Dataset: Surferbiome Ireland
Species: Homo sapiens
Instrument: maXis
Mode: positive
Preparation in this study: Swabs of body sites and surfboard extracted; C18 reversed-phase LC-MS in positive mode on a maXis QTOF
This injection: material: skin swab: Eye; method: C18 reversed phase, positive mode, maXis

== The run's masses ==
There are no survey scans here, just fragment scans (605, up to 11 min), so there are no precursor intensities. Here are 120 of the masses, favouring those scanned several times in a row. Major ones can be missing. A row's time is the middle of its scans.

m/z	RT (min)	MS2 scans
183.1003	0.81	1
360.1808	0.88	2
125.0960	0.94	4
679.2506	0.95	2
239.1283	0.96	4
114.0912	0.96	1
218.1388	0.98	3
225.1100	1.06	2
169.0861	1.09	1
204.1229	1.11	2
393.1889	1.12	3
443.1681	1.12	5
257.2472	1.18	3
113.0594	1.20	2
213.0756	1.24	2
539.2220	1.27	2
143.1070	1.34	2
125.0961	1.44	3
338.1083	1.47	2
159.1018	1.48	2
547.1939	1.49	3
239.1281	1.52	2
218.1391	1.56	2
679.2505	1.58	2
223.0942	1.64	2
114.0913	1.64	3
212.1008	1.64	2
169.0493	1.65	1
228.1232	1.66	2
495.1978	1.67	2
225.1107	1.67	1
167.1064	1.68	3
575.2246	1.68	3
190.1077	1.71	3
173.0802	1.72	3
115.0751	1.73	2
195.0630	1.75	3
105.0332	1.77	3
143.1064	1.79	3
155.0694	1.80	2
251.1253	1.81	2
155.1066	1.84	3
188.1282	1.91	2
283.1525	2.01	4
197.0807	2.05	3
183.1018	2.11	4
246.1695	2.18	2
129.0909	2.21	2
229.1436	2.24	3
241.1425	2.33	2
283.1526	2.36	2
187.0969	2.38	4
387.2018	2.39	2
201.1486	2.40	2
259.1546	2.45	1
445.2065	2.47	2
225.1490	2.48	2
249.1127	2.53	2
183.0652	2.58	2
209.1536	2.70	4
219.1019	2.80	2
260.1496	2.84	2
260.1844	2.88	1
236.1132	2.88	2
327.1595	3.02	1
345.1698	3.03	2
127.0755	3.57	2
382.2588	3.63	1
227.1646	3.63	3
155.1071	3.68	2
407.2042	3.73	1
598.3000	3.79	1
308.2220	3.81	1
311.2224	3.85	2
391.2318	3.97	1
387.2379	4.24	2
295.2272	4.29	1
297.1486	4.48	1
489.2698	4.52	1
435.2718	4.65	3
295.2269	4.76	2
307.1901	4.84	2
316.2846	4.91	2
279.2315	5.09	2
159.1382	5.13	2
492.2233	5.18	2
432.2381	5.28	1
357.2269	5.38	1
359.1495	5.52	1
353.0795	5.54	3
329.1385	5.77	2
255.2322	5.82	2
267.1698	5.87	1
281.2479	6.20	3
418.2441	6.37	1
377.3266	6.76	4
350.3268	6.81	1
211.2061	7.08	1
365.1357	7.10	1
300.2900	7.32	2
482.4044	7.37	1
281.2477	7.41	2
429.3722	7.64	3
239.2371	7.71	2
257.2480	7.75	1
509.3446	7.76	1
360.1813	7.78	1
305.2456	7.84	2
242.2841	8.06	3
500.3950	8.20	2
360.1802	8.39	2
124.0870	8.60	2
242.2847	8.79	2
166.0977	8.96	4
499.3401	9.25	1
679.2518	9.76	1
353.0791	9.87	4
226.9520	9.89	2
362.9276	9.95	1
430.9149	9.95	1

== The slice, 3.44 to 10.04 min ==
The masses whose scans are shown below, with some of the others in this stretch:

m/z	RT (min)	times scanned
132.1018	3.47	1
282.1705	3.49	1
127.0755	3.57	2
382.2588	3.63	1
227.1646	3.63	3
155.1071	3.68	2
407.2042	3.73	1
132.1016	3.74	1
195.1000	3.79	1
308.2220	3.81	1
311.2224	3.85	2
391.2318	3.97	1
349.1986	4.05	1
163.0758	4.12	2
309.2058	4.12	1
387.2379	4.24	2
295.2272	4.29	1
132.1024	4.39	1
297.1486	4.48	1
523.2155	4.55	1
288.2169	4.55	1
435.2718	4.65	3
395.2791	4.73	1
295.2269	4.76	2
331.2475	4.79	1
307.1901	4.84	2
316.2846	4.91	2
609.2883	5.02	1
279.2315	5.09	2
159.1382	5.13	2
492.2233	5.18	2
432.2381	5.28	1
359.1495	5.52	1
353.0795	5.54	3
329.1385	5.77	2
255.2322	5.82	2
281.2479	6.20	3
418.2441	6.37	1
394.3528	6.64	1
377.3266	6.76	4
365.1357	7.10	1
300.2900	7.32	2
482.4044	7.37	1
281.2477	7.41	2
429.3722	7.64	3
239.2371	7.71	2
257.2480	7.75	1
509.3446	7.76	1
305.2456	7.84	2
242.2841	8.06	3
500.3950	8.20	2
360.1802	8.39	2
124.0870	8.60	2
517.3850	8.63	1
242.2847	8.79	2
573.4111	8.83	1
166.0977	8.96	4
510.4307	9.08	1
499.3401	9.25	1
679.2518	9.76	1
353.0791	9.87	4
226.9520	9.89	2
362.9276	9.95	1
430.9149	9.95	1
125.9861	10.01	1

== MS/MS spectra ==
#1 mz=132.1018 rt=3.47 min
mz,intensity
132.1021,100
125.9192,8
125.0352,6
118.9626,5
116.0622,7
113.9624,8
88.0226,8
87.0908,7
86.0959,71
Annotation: C6H14NO2+; most likely C6H13NO2 as [M+H]+. No structure assigned.
Assigned peaks:
- 132.1021 C6H14NO2+ (precursor)
- 86.0959 C5H12N+ loss of CH2O2
Ranked candidates for C6H13NO2 [M+H]+:
- Isoleucine, CCC(C)C(N)C(=O)O (0.13)
- Leucine, CC(C)CC(N)C(=O)O (0.05)
- something else (0.82)

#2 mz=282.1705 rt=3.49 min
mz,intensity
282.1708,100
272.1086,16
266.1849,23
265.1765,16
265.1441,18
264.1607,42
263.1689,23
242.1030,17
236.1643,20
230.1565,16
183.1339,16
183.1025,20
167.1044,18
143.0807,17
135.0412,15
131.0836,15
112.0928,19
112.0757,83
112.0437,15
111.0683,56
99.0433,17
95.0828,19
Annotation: C15H24NO4+; most likely C15H23NO4 as [M+H]+. No structure assigned.

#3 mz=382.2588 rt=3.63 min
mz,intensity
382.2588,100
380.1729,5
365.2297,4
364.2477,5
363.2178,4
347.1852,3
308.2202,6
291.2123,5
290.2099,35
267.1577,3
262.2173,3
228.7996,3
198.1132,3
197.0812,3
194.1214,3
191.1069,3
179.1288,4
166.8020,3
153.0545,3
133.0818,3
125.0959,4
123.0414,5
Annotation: Best ion formula, uncertain: C21H36NO5+.
Assigned peaks:
- 382.2588 C21H36NO5+ (precursor)
- 364.2477 C21H34NO4+ loss of H2O
- 308.2202 C18H30NO3+ loss of C3H6O2
- 290.2099 C18H28NO2+ loss of C3H8O3
- 267.1577 C15H23O4+ loss of C6H13NO
- 262.2173 C17H28NO+ loss of C4H8O4
- 198.1132 C10H16NO3+ loss of C11H20O2
- 197.0812 C10H13O4+ loss of C11H23NO
- 191.1069 C12H15O2+ loss of C9H21NO3
- 179.1288 C8H19O4+
- 153.0545 C8H9O3+
- 125.0959 C8H13O+
Ranked candidates for C21H35NO5 [M+H]+:
- 2,3-dihydroxypropyl 4-(11-hydroxyundecylamino)benzoate, O=C(OCC(O)CO)c1ccc(NCCCCCCCCCCCO)cc1 (0.32)
- something else (0.68)

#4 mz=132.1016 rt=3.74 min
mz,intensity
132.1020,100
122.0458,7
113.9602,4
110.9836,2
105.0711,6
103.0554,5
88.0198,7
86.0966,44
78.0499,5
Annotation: C6H14NO2+; most likely C6H13NO2 as [M+H]+. No structure assigned. Likely class: Carboxylic acids and derivatives.
Assigned peaks:
- 132.1020 C6H14NO2+ (precursor)
- 86.0966 C5H12N+ loss of CH2O2
Ranked candidates for C6H13NO2 [M+H]+:
- Isoleucine, CCC(C)C(N)C(=O)O (0.13)
- Leucine, CC(C)CC(N)C(=O)O (0.05)
- something else (0.82)

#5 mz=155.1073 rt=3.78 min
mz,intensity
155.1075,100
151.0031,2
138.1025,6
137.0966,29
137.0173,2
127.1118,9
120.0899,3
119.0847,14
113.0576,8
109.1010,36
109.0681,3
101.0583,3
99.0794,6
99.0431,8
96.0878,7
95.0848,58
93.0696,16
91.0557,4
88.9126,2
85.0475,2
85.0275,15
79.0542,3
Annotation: Ion formula C9H15O2+; adduct and structure open.
Assigned peaks:
- 155.1075 C9H15O2+ (precursor)
- 137.0966 C9H13O+ loss of H2O
- 127.1118 C8H15O+ loss of CO
- 119.0847 C9H11+ loss of 2 H2O
- 109.1010 C8H13+ loss of CH2O2
- 99.0794 C6H11O+ loss of C3H4O
- 99.0431 C5H7O2+ loss of C4H8
- 95.0848 C7H11+ loss of C2H4O2
- 93.0696 C7H9+ loss of C2H6O2
- 85.0275 C4H5O2+ loss of C5H10
- 79.0542 C6H7+ loss of C3H8O2

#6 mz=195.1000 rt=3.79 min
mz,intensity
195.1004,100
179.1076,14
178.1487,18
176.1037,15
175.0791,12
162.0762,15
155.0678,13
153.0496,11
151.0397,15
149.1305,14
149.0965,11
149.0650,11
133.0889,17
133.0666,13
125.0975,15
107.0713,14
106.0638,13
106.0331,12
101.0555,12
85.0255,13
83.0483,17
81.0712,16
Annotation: Best ion formula, uncertain: C9H16NaO3+. This scan alone may not settle the call.

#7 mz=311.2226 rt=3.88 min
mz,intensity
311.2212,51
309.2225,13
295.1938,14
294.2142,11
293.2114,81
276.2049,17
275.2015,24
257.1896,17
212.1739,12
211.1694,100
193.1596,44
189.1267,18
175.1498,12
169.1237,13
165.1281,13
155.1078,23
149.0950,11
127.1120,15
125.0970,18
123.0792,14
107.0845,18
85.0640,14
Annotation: Ion formula C18H31O4+; adduct and structure open.
Assigned peaks:
- 311.2212 C18H31O4+ (precursor)
- 293.2114 C18H29O3+ loss of H2O
- 275.2015 C18H27O2+ loss of 2 H2O
- 257.1896 C18H25O+ loss of 3 H2O
- 211.1694 C13H23O2+ loss of C5H8O2
- 193.1596 C13H21O+ loss of C5H10O3
- 165.1281 C11H17O+ loss of C7H14O3
- 127.1120 C8H15O+ loss of C10H16O3
- 125.0970 C8H13O+ loss of C10H18O3
- 107.0845 C8H11+
- 85.0640 C5H9O+

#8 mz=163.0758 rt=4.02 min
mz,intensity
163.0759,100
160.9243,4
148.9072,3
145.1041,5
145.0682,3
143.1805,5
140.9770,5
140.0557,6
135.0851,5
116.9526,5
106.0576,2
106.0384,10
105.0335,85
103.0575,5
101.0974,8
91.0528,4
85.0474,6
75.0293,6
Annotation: C10H11O2+; most likely C10H10O2 as [M+H]+. No structure assigned.
Assigned peaks:
- 163.0759 C10H11O2+ (precursor)
- 105.0335 C7H5O+ loss of C3H6O
Ranked candidates for C10H10O2 [M+H]+:
- 1-cyclopenta-2,4-dien-1-ylidene-5-hydroxypent-3-en-2-one, O=C(C=CCO)C=C1C=CC=C1 (0.17)
- 3-methyl-2,4-benzodioxepine, CC1OC=c2ccccc2=CO1 (0.17)
- Benzoylacetone, CC(=O)CC(=O)c1ccccc1 (0.16)
- Allyl benzoate, C=CCOC(=O)c1ccccc1 (0.09)
- something else (0.41)

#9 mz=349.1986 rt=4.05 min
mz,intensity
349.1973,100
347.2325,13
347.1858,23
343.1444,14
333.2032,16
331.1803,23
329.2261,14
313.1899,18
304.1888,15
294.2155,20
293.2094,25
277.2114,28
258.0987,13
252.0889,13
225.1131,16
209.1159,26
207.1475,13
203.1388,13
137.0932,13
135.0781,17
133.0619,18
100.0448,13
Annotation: Best ion formula, uncertain: C18H30NaO5+. This ion alone may not settle the call.

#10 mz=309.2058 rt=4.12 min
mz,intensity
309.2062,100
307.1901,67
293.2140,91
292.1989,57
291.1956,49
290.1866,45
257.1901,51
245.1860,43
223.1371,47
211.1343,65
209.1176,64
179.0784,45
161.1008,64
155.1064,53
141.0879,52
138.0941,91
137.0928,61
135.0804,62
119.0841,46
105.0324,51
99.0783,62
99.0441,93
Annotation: Best ion formula, uncertain: C18H29O4+.

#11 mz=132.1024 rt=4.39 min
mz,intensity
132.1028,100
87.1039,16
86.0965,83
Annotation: C6H14NO2+; most likely C6H13NO2 as [M+H]+. No structure assigned.
Assigned peaks:
- 132.1028 C6H14NO2+ (precursor)
- 86.0965 C5H12N+ loss of CH2O2
Ranked candidates for C6H13NO2 [M+H]+:
- Leucine, CC(C)CC(N)C(=O)O (0.34)
- Isoleucine, CCC(C)C(N)C(=O)O (0.08)
- something else (0.58)

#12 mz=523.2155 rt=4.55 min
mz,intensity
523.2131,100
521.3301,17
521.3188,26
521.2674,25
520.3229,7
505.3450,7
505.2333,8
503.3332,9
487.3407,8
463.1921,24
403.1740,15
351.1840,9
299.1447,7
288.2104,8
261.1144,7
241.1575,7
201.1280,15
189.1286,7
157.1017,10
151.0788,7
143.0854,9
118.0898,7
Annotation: Neutral losses: C2H4O2 to 463.1921. Low-mass fragments fit 157.1017 C12H13+, 143.0854 C11H11+. No confident formula. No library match.

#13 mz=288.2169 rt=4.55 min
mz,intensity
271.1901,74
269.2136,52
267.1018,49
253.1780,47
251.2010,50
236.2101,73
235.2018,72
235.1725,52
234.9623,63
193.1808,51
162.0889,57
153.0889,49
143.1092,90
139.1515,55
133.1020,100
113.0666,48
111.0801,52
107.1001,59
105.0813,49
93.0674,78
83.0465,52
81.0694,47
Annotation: Best ion formula, uncertain: C15H30NO4+. Some main peaks are unassigned, so the spectrum may be mixed.

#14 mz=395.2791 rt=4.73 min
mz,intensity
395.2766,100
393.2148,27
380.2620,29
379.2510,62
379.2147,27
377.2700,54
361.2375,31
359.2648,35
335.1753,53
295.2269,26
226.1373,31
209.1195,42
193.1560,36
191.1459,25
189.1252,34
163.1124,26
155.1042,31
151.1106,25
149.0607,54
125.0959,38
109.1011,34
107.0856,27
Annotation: Best ion formula, uncertain: C23H39O5+.

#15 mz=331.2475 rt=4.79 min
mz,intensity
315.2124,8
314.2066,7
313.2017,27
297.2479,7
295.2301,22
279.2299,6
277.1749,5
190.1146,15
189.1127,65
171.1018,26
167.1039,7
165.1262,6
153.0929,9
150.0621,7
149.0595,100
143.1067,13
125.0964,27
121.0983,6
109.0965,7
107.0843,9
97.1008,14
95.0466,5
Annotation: Best ion formula, uncertain: C18H35O5+.
Assigned peaks:
- 189.1127 C9H17O4+ loss of C9H18O
- 171.1018 C9H15O3+ loss of C9H20O2
- 149.0595 C9H9O2+
- 143.1067 C8H15O2+ loss of C10H20O3
- 125.0964 C8H13O+
- 97.1008 C7H13+

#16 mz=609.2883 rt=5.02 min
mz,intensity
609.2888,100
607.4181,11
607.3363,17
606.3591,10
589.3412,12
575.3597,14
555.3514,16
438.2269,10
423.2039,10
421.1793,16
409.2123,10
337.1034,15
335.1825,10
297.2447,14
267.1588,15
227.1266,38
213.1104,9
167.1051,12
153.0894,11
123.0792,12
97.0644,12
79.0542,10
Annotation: Low-mass fragments fit 79.0542 C6H7+. No confident formula. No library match.

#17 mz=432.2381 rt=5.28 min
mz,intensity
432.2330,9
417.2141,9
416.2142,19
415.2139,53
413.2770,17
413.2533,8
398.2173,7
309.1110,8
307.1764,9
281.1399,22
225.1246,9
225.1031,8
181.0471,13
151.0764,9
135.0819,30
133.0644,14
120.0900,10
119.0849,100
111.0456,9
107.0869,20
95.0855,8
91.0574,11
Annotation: Best ion formula, uncertain: C24H34NO6+.
Assigned peaks:
- 432.2330 C24H34NO6+ (precursor)
- 415.2139 C24H31O6+ loss of NH3
- 281.1399 C15H21O5+ loss of C9H13NO
- 133.0644 C9H9O+
- 119.0849 C9H11+
- 95.0855 C7H11+

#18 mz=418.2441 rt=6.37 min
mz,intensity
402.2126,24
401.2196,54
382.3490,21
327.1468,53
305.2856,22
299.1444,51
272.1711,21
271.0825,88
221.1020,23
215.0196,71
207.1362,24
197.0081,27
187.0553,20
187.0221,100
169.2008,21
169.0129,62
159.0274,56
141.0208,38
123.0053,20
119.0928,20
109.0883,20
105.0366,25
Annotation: Ion formula C20H36NO8+; adduct and structure open. This scan alone may not settle the call.

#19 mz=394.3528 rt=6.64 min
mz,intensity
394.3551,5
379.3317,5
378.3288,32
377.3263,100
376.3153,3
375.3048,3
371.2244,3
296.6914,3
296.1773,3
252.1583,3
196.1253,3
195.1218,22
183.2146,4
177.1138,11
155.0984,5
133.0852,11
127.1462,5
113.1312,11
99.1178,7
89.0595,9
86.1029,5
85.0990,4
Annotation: Neutral losses: NH3 to 377.3263. Low-mass fragments fit 99.1178 C7H15+, 89.0595 C4H9O2+. No confident formula. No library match.

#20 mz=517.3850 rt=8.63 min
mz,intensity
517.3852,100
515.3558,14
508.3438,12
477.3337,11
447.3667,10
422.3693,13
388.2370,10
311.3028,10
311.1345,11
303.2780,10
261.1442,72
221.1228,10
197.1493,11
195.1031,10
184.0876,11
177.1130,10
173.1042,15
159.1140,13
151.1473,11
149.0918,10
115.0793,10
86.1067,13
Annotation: Low-mass fragments fit 151.1473 C11H19+, 149.0918 C5H13N2O3+. No confident formula. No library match.

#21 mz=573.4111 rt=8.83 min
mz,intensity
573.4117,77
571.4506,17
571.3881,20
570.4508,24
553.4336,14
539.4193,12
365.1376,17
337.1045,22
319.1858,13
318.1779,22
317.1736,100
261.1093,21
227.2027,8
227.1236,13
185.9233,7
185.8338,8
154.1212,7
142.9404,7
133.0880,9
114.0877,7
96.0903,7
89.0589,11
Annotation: Low-mass fragments fit 89.0589 C4H9O2+. No confident formula. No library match.

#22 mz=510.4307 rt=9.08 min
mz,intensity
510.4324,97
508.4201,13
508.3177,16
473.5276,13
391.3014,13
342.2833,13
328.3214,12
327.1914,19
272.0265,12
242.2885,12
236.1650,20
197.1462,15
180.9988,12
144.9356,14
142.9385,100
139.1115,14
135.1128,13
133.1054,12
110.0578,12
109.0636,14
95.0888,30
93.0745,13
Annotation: Low-mass fragments fit 135.1128 C5H15N2O2+. No confident formula. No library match.

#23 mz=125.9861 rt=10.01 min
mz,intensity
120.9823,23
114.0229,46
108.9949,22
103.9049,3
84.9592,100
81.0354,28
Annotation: Likely inorganic or metal-containing ion. This scan alone may not settle the call.

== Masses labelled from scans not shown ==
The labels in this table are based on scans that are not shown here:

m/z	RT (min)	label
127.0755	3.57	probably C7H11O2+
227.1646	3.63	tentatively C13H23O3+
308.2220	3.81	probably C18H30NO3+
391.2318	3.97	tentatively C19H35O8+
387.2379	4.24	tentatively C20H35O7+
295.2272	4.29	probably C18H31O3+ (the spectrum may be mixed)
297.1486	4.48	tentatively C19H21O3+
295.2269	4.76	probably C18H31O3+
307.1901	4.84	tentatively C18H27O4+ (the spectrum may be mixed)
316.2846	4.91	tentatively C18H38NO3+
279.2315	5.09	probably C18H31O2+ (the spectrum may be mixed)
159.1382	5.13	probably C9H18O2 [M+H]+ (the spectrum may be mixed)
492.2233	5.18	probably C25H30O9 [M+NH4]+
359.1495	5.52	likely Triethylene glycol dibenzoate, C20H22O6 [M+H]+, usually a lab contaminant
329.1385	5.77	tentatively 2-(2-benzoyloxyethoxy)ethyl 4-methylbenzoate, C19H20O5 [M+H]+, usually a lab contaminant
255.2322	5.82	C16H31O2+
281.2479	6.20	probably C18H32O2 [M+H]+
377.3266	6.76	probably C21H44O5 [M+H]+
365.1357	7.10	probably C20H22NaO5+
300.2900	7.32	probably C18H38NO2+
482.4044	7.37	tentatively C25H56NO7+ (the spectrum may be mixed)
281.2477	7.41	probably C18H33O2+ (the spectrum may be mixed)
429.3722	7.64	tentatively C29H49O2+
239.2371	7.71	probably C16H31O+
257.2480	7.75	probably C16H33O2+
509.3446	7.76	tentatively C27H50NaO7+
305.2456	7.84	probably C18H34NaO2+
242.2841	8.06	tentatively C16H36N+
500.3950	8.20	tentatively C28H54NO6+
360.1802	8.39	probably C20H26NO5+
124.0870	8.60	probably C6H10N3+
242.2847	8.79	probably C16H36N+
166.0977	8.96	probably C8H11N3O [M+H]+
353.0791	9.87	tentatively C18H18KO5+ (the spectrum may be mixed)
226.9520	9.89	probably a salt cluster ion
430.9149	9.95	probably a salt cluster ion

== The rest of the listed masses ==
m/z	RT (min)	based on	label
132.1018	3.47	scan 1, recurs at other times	probably C6H13NO2 [M+H]+ (perhaps background, or a peak's tail)
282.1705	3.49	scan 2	probably C15H23NO4 [M+H]+
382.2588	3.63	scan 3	tentatively C21H36NO5+
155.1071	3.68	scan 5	C9H15O2+
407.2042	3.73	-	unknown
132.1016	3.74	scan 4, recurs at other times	probably C6H13NO2 [M+H]+ (perhaps background, or a peak's tail)
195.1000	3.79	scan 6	tentatively C9H16NaO3+
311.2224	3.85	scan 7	C18H31O4+
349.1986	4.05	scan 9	tentatively C18H30NaO5+
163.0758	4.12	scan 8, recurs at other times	probably C10H10O2 [M+H]+ (perhaps background, or a peak's tail)
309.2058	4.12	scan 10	tentatively C18H29O4+
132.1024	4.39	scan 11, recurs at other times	probably C6H13NO2 [M+H]+ (perhaps background, or a peak's tail)
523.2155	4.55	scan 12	unknown
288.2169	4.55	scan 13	tentatively C15H30NO4+ (the spectrum may be mixed)
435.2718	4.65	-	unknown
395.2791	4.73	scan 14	tentatively C23H39O5+
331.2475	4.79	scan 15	tentatively C18H35O5+
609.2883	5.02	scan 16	unknown
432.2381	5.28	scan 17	tentatively C24H34NO6+
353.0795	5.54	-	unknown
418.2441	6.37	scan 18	probably C20H36NO8+
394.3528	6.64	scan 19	unknown
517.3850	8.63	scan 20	unknown
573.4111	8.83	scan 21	unknown
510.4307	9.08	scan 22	unknown
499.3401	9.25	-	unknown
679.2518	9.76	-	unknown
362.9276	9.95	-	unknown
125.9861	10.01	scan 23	probably an inorganic or metal-containing ion